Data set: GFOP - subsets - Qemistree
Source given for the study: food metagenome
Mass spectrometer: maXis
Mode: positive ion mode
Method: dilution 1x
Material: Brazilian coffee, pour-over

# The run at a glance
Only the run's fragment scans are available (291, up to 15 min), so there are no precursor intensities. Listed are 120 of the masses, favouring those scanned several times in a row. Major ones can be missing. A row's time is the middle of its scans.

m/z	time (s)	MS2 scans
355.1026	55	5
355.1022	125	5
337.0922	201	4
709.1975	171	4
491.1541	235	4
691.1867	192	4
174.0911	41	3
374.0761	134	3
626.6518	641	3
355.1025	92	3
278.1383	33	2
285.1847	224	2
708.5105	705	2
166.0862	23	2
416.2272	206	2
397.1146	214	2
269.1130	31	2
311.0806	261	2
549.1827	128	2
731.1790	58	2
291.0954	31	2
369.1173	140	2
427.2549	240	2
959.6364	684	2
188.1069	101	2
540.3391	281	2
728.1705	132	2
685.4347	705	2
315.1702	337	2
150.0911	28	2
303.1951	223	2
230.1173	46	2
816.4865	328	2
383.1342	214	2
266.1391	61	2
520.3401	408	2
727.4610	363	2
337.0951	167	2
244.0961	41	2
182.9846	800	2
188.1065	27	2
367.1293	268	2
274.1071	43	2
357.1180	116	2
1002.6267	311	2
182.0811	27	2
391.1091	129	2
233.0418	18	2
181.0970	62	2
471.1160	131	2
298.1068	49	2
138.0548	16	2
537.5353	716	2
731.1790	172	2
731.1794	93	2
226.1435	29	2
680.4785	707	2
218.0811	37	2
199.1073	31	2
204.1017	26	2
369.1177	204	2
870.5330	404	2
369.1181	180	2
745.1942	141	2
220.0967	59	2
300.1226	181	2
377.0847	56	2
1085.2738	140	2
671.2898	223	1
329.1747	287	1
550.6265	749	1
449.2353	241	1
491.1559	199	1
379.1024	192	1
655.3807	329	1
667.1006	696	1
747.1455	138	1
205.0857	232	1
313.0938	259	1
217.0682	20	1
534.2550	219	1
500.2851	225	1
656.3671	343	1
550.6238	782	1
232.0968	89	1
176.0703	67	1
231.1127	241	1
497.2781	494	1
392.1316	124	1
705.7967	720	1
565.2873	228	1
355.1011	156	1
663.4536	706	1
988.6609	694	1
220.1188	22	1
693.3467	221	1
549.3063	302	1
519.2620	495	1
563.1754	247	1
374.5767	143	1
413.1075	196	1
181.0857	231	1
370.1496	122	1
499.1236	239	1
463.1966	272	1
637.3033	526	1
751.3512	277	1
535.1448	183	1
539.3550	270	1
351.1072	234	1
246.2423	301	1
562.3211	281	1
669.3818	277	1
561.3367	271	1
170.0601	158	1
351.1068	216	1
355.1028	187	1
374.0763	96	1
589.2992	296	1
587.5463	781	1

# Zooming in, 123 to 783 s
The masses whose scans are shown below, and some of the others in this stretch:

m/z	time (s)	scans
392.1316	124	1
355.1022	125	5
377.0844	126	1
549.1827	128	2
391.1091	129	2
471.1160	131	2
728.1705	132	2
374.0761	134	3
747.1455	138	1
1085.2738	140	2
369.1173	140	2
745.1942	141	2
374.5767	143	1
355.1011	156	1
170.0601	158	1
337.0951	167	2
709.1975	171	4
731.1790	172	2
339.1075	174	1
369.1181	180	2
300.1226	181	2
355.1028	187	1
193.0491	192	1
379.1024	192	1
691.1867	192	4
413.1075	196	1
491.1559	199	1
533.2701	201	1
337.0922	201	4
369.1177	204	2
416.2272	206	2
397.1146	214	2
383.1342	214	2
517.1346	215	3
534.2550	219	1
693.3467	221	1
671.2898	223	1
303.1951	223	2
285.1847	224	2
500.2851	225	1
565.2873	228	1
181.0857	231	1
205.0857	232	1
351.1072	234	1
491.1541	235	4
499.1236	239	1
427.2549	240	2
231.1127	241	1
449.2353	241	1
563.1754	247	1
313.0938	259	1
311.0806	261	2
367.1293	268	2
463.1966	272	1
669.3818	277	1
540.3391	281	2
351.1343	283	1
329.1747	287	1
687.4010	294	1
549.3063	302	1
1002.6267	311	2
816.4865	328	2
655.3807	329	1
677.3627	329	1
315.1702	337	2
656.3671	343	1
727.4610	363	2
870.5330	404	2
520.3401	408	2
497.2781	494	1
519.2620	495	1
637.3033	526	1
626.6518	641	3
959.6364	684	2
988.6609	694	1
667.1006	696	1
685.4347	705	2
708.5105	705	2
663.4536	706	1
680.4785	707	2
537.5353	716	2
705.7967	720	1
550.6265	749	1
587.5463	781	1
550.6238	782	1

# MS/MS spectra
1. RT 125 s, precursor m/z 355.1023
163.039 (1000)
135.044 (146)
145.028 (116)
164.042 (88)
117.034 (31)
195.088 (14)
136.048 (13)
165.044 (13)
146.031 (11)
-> Level 2: Chlorogenic Acid | C16H18O9 | [M+H]+ | O=C(C=Cc1ccc(O)c(O)c1)OC1CC(O)(C(=O)O)CC(O)C1O Could also be Cryptochlorogenic acid (O=C(C=Cc1ccc(O)c(O)c1)OC1C(O)CC(O)(C(=O)O)CC1O). Class: Organooxygen compounds.
Peaks: 117.034 C8H5O+ | 135.044 C8H7O2+ | 145.028 C9H5O2+

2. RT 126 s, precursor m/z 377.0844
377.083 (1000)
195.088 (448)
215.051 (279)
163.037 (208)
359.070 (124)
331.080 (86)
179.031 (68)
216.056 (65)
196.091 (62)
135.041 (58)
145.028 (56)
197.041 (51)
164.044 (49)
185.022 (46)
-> Comes out with scan 1, and together they fit one molecule, C16H18O9, as [M+H]+ there and [M+Na]+ here. The ion is then C16H18NaO9+.

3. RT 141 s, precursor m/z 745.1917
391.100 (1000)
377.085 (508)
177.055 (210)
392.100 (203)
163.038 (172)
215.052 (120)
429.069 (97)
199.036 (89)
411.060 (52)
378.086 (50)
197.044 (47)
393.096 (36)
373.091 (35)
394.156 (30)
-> Likely formula C33H38O18 ([M+Na]+, ion C33H38NaO18+). (p = 0.90). Likely class: Organooxygen compounds.
Peaks: 177.055 C10H9O3+ | 197.044 C9H9O5+ | 199.036 C10H8NaO3+ | 215.052 C7H12NaO6+ | 411.060 C10H19O17+

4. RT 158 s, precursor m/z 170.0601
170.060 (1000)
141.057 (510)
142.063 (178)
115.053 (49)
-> Likely formula C11H7NO ([M+H]+, ion C11H8NO+). (p = 0.82).
Peaks: 115.053 C9H7+ (loss of C2HNO) | 141.057 C10H7N+• | 170.060 precursor

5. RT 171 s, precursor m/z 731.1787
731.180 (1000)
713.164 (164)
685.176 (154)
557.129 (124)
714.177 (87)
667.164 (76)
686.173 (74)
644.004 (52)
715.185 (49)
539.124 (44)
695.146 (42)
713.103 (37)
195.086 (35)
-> Likely formula C32H36O18 ([M+Na]+, ion C32H36NaO18+). (p = 0.80).
Candidates for C32H36O18 [M+Na]+, with the chance of each: O=C(OC1CC(O)(C(=O)O)CC(O)C1O)C1C(C(=O)OC2CC(O)(C(=O)O)CC(O)C2O)C(c2ccc(O)c(O)c2)C1c1ccc(O)c(O)c1 (0.48) | not listed (0.52)
Peaks: 195.086 C7H15O6+ | 539.124 C20H27O17+ | 557.129 C27H25O13+ | 667.164 C31H32NaO15+ (loss of CH2O2 + H2O) | 685.176 C31H34NaO16+ (loss of CH2O2) | 714.177 C32H35NaO17+• | 731.180 precursor

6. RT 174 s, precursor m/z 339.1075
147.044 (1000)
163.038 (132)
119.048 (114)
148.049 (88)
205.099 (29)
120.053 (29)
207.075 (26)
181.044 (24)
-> [M+H]+ of C16H18O8; a weak lead is 4-P-Coumaroylquinic acid, O=C(C=Cc1ccc(O)cc1)OC1C(O)CC(O)(C(=O)O)CC1O or something close to it. (p = 0.57).
Peaks: 147.044 C9H7O2+

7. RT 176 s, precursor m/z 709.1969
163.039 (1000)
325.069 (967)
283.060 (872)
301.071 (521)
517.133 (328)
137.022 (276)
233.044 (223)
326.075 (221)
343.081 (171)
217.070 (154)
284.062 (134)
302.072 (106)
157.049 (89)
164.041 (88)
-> Elutes with scan 5, and the two masses fit one molecule, C32H36O18, as [M+Na]+ there and [M+H]+ here. The ion is then C32H37O18+.
Peaks: 137.022 C7H5O3+ | 157.049 C7H9O4+ | 217.070 C9H13O6+ | 233.044 C12H9O5+ | 283.060 C16H11O5+ | 301.071 C16H13O6+ | 325.069 C18H13O6+ | 343.081 C18H15O7+ | 517.133 C25H25O12+

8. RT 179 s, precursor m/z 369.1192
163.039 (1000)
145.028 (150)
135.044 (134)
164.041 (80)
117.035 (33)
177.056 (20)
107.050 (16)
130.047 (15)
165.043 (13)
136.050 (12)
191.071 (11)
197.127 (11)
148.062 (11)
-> Likely formula C17H20O9 ([M+H]+, ion C17H21O9+). (p = 0.99). Likely class: Cinnamic acids and derivatives.
Peaks: 135.044 C8H7O2+ | 145.028 C9H5O2+

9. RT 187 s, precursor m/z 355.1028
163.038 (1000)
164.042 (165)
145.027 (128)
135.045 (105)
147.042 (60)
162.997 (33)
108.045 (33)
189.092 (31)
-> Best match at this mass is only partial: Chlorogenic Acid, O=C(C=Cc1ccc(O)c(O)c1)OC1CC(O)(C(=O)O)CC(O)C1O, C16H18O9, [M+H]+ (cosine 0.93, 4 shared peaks).

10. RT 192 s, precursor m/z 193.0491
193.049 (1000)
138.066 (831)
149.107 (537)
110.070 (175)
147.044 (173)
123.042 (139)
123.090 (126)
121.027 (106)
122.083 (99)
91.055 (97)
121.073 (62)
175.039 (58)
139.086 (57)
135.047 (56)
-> Likely formula C10H8O4 ([M+H]+, ion C10H9O4+). Much of the strong signal is not assigned to this ion.

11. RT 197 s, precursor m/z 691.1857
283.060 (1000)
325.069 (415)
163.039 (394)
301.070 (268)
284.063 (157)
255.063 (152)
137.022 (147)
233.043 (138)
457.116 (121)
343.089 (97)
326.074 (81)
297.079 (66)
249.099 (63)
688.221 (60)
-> Best ion formula, uncertain: C32H35O17+. (p = 0.80).
Peaks: 137.022 C7H5O3+ | 233.043 C12H9O5+ | 283.060 C16H11O5+ | 301.070 C16H13O6+ | 325.069 C18H13O6+

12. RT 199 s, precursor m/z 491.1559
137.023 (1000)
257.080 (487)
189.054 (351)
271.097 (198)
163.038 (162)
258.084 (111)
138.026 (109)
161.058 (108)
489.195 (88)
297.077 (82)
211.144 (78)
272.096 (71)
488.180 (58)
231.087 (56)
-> Best ion formula, uncertain: C24H27O11+. (p = 0.75).
Peaks: 137.023 C7H5O3+ | 189.054 C11H9O3+ | 257.080 C15H13O4+ | 271.097 C16H15O4+

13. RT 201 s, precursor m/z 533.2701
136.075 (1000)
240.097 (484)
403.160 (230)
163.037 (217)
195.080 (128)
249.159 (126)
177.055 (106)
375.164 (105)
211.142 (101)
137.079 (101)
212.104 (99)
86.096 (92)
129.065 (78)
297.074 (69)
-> Best ion formula, uncertain: C25H37N6O7+. (p = 0.66).
Peaks: 86.096 C5H12N+ | 129.065 C5H9N2O2+ | 136.075 C8H10NO+ | 177.055 C10H9O3+ | 195.080 C14H11O+ | 211.142 C9H17N5O+• | 240.097 C10H14N3O4+ | 249.159 C14H21N2O2+ | 375.164 C18H23N4O5+ | 403.160 C19H23N4O6+

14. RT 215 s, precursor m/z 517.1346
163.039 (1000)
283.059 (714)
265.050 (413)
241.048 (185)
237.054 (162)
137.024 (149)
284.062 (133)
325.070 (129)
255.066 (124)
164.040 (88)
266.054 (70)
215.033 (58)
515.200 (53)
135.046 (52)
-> Likely formula C25H24O12 ([M+H]+, ion C25H25O12+). (p = 0.84).
Candidates for C25H24O12 [M+H]+, with the chance of each: O=C(C=Cc1ccc2c(c1)OC(=O)CC(c1ccc(O)c(O)c1)O2)OC1CC(O)(C(=O)O)CC(O)C1O (in silico) (0.08) | Cynarin, O=C(C=Cc1ccc(O)c(O)c1)OC1CC(OC(=O)C=Cc2ccc(O)c(O)c2)(C(=O)O)CC(O)C1O (0.07) | 3,4-di-O-caffeoylquinic acid, O=C(C=Cc1ccc(O)c(O)c1)OC1CC(O)(C(=O)O)CC(O)C1OC(=O)C=Cc1ccc(O)c(O)c1 (0.06) | Isochlorogenic acid A, O=C(C=Cc1ccc(O)c(O)c1)OC1CC(O)(C(=O)O)CC(OC(=O)C=Cc2ccc(O)c(O)c2)C1O (0.05) | not listed (0.74)
Peaks: 137.024 C7H5O3+ | 215.033 C12H7O4+ | 237.054 C15H9O3+ | 265.050 C16H9O4+ | 283.059 C16H11O5+ | 325.070 C18H13O6+

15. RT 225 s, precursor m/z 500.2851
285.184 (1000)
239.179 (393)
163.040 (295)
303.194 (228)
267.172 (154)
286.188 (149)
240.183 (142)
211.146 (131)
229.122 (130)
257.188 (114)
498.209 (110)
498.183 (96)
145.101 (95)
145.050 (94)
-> Likely formula C25H38O9 ([M+NH4]+, ion C25H42NO9+).

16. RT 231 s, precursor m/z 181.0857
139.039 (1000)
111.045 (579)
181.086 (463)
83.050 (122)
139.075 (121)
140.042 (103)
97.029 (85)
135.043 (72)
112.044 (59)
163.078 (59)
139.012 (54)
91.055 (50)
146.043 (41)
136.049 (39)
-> Best ion formula, uncertain: C10H13O3+. The call may need more than this one scan. (p = 0.79).
Peaks: 83.050 C5H7O+ (loss of C5H6O2) | 97.029 C5H5O2+ (loss of C5H8O) | 111.045 C6H7O2+ (loss of C4H6O) | 139.039 C7H7O3+ (loss of C3H6) | 139.075 C8H11O2+ (loss of C2H2O) | 181.086 precursor

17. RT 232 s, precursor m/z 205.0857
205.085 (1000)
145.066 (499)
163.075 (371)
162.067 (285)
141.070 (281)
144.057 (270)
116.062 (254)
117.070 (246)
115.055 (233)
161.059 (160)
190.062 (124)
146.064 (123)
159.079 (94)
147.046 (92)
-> Ion formula C12H13O3+; adduct and structure open. (p = 1.00).
Peaks: 115.055 C9H7+ (loss of C3H6O3) | 116.062 C9H8+• | 117.070 C9H9+ (loss of C3H4O3) | 141.070 C11H9+ (loss of CH2O2 + H2O) | 144.057 C10H8O+• | 159.079 C11H11O+ (loss of CH2O2) | 161.059 C10H9O2+ (loss of C2H4O) | 162.067 C10H10O2+• | 163.075 C10H11O2+ (loss of C2H2O) | 190.062 C11H10O3+• | 205.085 precursor

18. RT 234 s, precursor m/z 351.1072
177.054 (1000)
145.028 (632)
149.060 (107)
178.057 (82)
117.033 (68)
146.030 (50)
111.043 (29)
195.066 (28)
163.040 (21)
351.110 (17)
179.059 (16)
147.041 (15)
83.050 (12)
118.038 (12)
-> Ion formula C17H19O8+; adduct and structure open. (p = 1.00). Likely class: Cinnamic acids and derivatives.
Peaks: 117.033 C8H5O+ | 145.028 C9H5O2+ | 149.060 C9H9O2+ | 177.054 C10H9O3+ | 351.110 precursor

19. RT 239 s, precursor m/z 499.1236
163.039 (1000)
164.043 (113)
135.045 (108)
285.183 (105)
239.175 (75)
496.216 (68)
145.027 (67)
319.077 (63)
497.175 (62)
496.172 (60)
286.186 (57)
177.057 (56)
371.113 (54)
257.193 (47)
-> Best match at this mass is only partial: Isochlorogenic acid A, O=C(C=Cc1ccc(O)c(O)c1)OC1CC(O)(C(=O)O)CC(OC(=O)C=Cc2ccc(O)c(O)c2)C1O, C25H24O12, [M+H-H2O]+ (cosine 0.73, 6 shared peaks).

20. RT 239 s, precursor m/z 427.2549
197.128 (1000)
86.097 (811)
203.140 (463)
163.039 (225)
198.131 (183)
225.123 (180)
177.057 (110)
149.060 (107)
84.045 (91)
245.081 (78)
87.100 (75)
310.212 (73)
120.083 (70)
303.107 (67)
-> Likely formula C20H34N4O6 ([M+H]+, ion C20H35N4O6+). (p = 0.80).
Candidates for C20H34N4O6 [M+H]+, with the chance of each: CC(C)CC(NC(=O)C(CC(C)C)NC(=O)C1CCC(=O)N1)C(=O)NC(C)C(=O)O (in silico) (0.07) | CCC(C)C(NC(=O)C1CCC(=O)N1)C(=O)NC(C(=O)NC(C)C(=O)O)C(C)CC (in silico) (0.05) | CCC(C)C(NC(=O)C1CCC(=O)N1)C(=O)NC(CC(C)C)C(=O)NC(C)C(=O)O (in silico) (0.03) | not listed (0.85)
Peaks: 86.097 C5H12N+ | 149.060 C9H9O2+ | 177.057 C13H7N+• | 197.128 C10H17N2O2+ | 203.140 C9H19N2O3+ | 225.123 C11H17N2O3+ | 310.212 C16H28N3O3+

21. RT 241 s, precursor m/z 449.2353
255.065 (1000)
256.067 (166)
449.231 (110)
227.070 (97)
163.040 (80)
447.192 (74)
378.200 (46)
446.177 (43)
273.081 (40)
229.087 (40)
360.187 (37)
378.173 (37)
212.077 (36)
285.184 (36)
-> Appears at about the same time as scan 20, and together they fit one molecule, C20H34N4O6, as [M+H]+ there and [M+Na]+ here. That would make the ion C20H34N4NaO6+.

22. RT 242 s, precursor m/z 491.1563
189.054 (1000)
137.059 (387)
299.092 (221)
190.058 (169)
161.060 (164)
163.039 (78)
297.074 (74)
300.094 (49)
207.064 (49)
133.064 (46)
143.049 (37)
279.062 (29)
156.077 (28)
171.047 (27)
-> Best ion formula, uncertain: C24H27O11+. (p = 0.58).
Peaks: 133.064 C9H9O+ | 137.059 C8H9O2+ | 161.060 C10H9O2+ | 189.054 C11H9O3+ | 207.064 C11H11O4+ | 297.074 C17H13O5+ | 299.092 C17H15O5+

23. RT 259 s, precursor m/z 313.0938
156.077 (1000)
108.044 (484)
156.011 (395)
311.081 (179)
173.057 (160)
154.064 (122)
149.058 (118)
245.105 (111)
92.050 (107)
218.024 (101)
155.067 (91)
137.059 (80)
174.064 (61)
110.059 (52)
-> Small ions: 108.044 C6H6NO+.

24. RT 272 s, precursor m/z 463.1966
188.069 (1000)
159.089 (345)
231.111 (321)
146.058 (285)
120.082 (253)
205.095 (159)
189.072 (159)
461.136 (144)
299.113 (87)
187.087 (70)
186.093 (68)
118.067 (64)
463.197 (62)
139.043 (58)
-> Likely formula C25H26N4O5 ([M+H]+, ion C25H27N4O5+). (p = 0.89). Likely class: Carboxylic acids and derivatives.
Candidates for C25H26N4O5 [M+H]+, with the chance of each: O=C1CCC(C(=O)NC(Cc2ccccc2)C(=O)NC(Cc2c[nH]c3ccccc23)C(=O)O)N1 (in silico) (0.18) | O=C(CCC1NC(=O)C(Cc2ccccc2)NC1=O)NC(Cc1c[nH]c2ccccc12)C(=O)O (0.10) | not listed (0.72)
Peaks: 187.087 C11H11N2O+ | 188.069 C9H8N4O+• | 299.113 C15H15N4O3+ | 463.197 precursor

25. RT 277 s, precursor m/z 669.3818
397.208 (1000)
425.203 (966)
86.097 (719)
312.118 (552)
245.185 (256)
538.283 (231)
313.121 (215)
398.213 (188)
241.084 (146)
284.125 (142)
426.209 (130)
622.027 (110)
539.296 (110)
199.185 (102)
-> Likely formula C31H52N6O10 ([M+H]+, ion C31H53N6O10+). (p = 0.77).
Peaks: 86.097 C5H12N+ | 241.084 C11H9N6O+ | 245.185 C12H25N2O3+ | 284.125 C12H18N3O5+ | 312.118 C13H18N3O6+ | 425.203 C19H29N4O7+

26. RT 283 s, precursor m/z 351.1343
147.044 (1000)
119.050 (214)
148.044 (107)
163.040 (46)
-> [M+H]+ of C20H18N2O4; a weak lead is O=C(C=Cc1ccc(O)cc1)NC(Cc1c[nH]c2ccccc12)C(=O)O or something close to it. (p = 0.51).
Candidates for C20H18N2O4 [M+H]+, with the chance of each: O=C(C=Cc1ccc(O)cc1)NC(Cc1c[nH]c2ccccc12)C(=O)O (0.35) | NC(Cc1c[nH]c2ccccc12)C(=O)OC(=O)C=Cc1ccc(O)cc1 (0.05) | not listed (0.60)
Peaks: 119.050 C8H7O+ | 147.044 C9H7O2+

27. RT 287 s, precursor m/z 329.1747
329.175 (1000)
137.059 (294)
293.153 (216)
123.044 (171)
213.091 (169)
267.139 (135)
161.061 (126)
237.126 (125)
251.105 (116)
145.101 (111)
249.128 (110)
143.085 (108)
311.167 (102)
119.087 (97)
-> Likely formula C20H24O4 ([M+H]+, ion C20H25O4+). (p = 0.83).
Peaks: 123.044 C7H7O2+ | 137.059 C8H9O2+ | 143.085 C11H11+ | 145.101 C11H13+ | 213.091 C14H13O2+ | 237.126 C17H17O+ (loss of C3H8O3) | 249.128 C18H17O+ | 251.105 C17H15O2+ | 293.153 C20H21O2+ (loss of 2 H2O) | 329.175 precursor

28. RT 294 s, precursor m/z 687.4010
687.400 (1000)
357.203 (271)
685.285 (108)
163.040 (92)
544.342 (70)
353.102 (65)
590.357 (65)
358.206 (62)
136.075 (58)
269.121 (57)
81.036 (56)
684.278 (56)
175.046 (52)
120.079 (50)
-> Likely formula C33H56N6O8 ([M+Na]+, ion C33H56N6NaO8+). This ion alone may not settle the call. (p = 0.84).
Peaks: 120.079 C6H11NNa+ | 136.075 C8H10NO+ | 175.046 C4H7N4O4+ | 687.400 precursor

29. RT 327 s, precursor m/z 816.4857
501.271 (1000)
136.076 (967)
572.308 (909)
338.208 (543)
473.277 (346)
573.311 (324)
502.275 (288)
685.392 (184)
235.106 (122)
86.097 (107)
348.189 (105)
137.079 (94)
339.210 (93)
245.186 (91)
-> Likely formula C41H65N7O10 ([M+H]+, ion C41H66N7O10+). (p = 0.75).
Peaks: 86.097 C5H12N+ | 136.076 C8H10NO+ | 235.106 C10H13N5O2+• | 245.186 C12H25N2O3+ | 572.308 C29H42N5O7+

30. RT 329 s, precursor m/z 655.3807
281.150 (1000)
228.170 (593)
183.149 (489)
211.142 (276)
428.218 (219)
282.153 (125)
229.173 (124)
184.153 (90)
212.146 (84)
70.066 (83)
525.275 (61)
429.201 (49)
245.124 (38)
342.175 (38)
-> Likely formula C34H50N6O7 ([M+H]+, ion C34H51N6O7+). (p = 0.85).
Peaks: 70.066 C4H8N+ | 183.149 C10H19N2O+ | 211.142 C9H17N5O+• | 228.170 C11H22N3O2+ | 428.218 C23H30N3O5+ | 429.201 C23H29N2O6+

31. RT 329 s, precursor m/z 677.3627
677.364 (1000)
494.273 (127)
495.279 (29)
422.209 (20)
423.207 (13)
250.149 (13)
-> Elutes with scan 30, and together they fit one molecule, C34H50N6O7, as [M+H]+ there and [M+Na]+ here. The ion is then C34H50N6NaO7+.
Peaks: 494.273 C25H37N5NaO4+ | 677.364 precursor

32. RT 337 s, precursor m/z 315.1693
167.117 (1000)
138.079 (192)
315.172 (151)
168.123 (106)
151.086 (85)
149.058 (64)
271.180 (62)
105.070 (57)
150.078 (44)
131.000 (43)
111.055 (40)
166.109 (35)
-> Best ion formula, uncertain: C18H23N2O3+. (p = 0.59).
Peaks: 105.070 C8H9+ | 111.055 C5H7N2O+ | 138.079 C7H10N2O+• | 151.086 C8H11N2O+ | 167.117 C9H15N2O+ | 271.180 C17H23N2O+ (loss of CO2) | 315.172 precursor

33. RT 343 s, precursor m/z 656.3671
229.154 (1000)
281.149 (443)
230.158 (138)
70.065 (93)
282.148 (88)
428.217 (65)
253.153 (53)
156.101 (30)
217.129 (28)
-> Best ion formula, uncertain: C34H50N5O8+. (p = 0.61).
Peaks: 70.065 C4H8N+ | 229.154 C11H21N2O3+ | 281.149 C14H21N2O4+ | 282.148 C18H20NO2+ | 428.217 C23H30N3O5+

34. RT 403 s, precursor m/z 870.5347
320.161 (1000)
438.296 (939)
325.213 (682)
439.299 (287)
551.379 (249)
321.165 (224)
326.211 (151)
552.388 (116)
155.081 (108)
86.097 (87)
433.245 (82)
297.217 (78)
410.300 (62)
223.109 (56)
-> Best ion formula, uncertain: C45H72N7O10+. (p = 0.64).
Peaks: 86.097 C5H12N+ | 155.081 C7H11N2O2+ | 297.217 C16H29N2O3+ | 325.213 C18H25N6+ | 326.211 C21H28NO2+

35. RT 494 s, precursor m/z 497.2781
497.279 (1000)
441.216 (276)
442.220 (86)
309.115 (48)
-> Tentatively bis(2,4-ditert-butylphenyl) hydrogen phosphate, CC(C)(C)c1ccc(OP(=O)(O)Oc2ccc(C(C)(C)C)cc2C(C)(C)C)c(C(C)(C)C)c1 (C28H43O4P, [M+Na]+). (p = 0.54). Likely class: Organic phosphoric acids and derivatives. This ion alone may not settle the call.
Peaks: 441.216 C24H35NaO4P+ (loss of C4H8) | 497.279 precursor

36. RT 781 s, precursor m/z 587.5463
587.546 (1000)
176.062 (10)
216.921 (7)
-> Ion formula C36H72N2NaO2+; adduct and structure open. This ion alone may not settle the call.

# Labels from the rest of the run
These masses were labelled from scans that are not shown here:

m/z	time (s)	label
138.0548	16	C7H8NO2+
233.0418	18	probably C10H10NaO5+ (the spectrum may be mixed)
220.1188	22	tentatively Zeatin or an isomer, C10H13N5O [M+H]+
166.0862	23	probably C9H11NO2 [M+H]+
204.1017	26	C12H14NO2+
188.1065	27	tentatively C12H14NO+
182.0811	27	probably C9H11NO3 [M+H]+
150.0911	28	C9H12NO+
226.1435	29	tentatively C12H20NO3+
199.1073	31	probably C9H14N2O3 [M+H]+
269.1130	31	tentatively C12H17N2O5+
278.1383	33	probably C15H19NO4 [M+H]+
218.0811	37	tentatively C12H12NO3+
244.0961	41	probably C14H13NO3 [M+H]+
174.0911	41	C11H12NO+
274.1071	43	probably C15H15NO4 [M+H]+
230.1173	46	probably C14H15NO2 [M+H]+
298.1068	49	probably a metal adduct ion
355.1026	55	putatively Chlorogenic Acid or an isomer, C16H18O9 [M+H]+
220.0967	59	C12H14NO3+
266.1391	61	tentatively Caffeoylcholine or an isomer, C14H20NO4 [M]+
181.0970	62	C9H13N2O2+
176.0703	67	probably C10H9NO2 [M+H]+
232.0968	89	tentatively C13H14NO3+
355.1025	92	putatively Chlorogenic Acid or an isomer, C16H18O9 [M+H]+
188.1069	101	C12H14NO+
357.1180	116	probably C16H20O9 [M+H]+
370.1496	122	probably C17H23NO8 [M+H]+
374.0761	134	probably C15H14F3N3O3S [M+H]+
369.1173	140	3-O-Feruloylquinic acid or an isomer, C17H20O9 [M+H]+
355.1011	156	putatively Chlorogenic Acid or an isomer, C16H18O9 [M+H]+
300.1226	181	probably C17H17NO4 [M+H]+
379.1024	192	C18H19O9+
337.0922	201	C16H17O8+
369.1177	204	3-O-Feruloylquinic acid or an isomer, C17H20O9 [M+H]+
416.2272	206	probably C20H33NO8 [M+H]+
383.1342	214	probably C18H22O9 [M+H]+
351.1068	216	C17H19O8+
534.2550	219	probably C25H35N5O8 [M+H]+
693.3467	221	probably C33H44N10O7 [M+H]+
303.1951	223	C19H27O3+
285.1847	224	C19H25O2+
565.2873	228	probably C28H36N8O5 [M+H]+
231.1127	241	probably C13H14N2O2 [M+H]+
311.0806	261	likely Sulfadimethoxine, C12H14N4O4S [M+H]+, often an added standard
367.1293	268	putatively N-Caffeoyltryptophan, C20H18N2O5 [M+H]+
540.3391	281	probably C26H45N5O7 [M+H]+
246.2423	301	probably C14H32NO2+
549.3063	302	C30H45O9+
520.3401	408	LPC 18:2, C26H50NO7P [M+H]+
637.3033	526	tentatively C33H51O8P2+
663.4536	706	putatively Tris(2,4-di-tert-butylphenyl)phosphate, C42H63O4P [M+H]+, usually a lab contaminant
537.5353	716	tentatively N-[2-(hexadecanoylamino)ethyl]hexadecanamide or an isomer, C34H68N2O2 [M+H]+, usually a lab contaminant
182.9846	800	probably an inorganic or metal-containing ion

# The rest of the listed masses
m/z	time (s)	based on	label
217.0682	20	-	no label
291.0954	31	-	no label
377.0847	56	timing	probably [M+Na]+ of the molecule that gives 355.1026 (putatively Chlorogenic Acid or an isomer)
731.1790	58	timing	probably [2M+Na]+ of the molecule that gives 355.1026 (putatively Chlorogenic Acid or an isomer)
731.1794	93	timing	probably [2M+Na]+ of the molecule that gives 355.1025 (putatively Chlorogenic Acid or an isomer)
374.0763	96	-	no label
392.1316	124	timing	probably [M+Na]+ of the molecule that gives 370.1496 (C17H23NO8)
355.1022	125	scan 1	putatively Chlorogenic Acid or an isomer, C16H18O9 [M+H]+
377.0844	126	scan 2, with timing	probably [M+Na]+ of the molecule that gives 355.1022 (putatively Chlorogenic Acid or an isomer)
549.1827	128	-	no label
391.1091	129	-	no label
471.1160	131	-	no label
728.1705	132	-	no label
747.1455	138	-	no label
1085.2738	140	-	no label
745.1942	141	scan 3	probably C33H38O18 [M+Na]+
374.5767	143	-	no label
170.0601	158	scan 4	probably C11H7NO [M+H]+
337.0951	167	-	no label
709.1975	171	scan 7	probably C32H36O18 [M+H]+
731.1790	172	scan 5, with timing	probably [M+Na]+ of the molecule that gives 709.1975 (C32H36O18)
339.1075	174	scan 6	tentatively 4-P-Coumaroylquinic acid or an isomer, C16H18O8 [M+H]+
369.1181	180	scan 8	probably C17H20O9 [M+H]+
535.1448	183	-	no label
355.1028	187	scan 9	no label
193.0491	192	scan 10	probably C10H8O4 [M+H]+ (the spectrum may be mixed)
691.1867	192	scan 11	tentatively C32H35O17+
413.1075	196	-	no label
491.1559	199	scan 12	tentatively C24H27O11+
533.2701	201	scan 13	tentatively C25H37N6O7+
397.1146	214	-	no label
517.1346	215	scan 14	probably C25H24O12 [M+H]+
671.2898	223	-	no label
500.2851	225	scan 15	probably C25H38O9 [M+NH4]+
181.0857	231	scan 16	tentatively C10H13O3+
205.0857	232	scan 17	C12H13O3+
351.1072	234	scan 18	C17H19O8+
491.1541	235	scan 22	tentatively C24H27O11+
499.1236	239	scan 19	no label
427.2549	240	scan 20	probably C20H34N4O6 [M+H]+
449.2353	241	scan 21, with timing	probably [M+Na]+ of the molecule that gives 427.2549 (C20H34N4O6)
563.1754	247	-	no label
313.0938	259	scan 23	no label
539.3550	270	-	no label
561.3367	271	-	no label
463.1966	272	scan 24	probably C25H26N4O5 [M+H]+
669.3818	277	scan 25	probably C31H52N6O10 [M+H]+
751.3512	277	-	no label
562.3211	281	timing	probably [M+Na]+ of the molecule that gives 540.3391 (C26H45N5O7)
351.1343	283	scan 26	tentatively O=C(C=Cc1ccc(O)cc1)NC(Cc1c[nH]c2ccccc12)C(=O)O or an isomer, C20H18N2O4 [M+H]+
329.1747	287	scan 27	probably C20H24O4 [M+H]+
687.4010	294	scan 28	probably C33H56N6O8 [M+Na]+
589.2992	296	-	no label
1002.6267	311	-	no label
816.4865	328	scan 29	probably C41H65N7O10 [M+H]+
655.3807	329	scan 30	probably C34H50N6O7 [M+H]+
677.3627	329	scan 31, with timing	probably [M+Na]+ of the molecule that gives 655.3807 (C34H50N6O7)
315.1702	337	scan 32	tentatively C18H23N2O3+
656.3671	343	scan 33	tentatively C34H50N5O8+
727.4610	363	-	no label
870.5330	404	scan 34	tentatively C45H72N7O10+
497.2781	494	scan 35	tentatively bis(2,4-ditert-butylphenyl) hydrogen phosphate, C28H43O4P [M+Na]+, usually a lab contaminant
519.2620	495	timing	probably [M+2Na-H]+ of the molecule that gives 497.2781 (C28H43O4P), usually a lab contaminant
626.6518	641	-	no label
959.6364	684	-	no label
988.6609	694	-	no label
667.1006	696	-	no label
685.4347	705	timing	probably [M+Na]+ of the molecule that gives 663.4536 (putatively Tris(2,4-di-tert-butylphenyl)phosphate), usually a lab contaminant
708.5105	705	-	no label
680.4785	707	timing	probably [M+NH4]+ of the molecule that gives 663.4536 (putatively Tris(2,4-di-tert-butylphenyl)phosphate), usually a lab contaminant
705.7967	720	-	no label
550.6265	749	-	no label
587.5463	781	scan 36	probably C36H72N2NaO2+
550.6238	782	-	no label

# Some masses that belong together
- At 55 s, 3 masses probably come from one molecule, putatively Chlorogenic Acid or an isomer (C16H18O9): 355.1026 [M+H]+, 377.0847 [M+Na]+ and 731.1790 [2M+Na]+.
- At 92 s, 2 masses probably come from one molecule, putatively Chlorogenic Acid or an isomer (C16H18O9): 355.1025 [M+H]+ and 731.1794 [2M+Na]+.
- At 122 s, 2 masses probably come from one molecule, C17H23NO8: 370.1496 [M+H]+ and 392.1316 [M+Na]+.
- At 125 s, 2 masses probably come from one molecule, putatively Chlorogenic Acid or an isomer (C16H18O9): 355.1022 [M+H]+ and 377.0844 [M+Na]+.
- At 171 s, 2 masses probably come from one molecule, C32H36O18: 709.1975 [M+H]+ and 731.1790 [M+Na]+.
- At 240 s, 2 masses probably come from one molecule, C20H34N4O6: 427.2549 [M+H]+ and 449.2353 [M+Na]+.
- At 281 s, 2 masses probably come from one molecule, C26H45N5O7: 540.3391 [M+H]+ and 562.3211 [M+Na]+.
- At 329 s, 2 masses probably come from one molecule, C34H50N6O7: 655.3807 [M+H]+ and 677.3627 [M+Na]+.
- At 494 s, 2 masses probably come from one molecule, tentatively bis(2,4-ditert-butylphenyl) hydrogen phosphate (C28H43O4P), usually a lab contaminant: 497.2781 [M+Na]+ and 519.2620 [M+2Na-H]+.
- At 706 s, 3 masses probably come from one molecule, putatively Tris(2,4-di-tert-butylphenyl)phosphate (C42H63O4P), usually a lab contaminant: 663.4536 [M+H]+, 685.4347 [M+Na]+ and 680.4785 [M+NH4]+.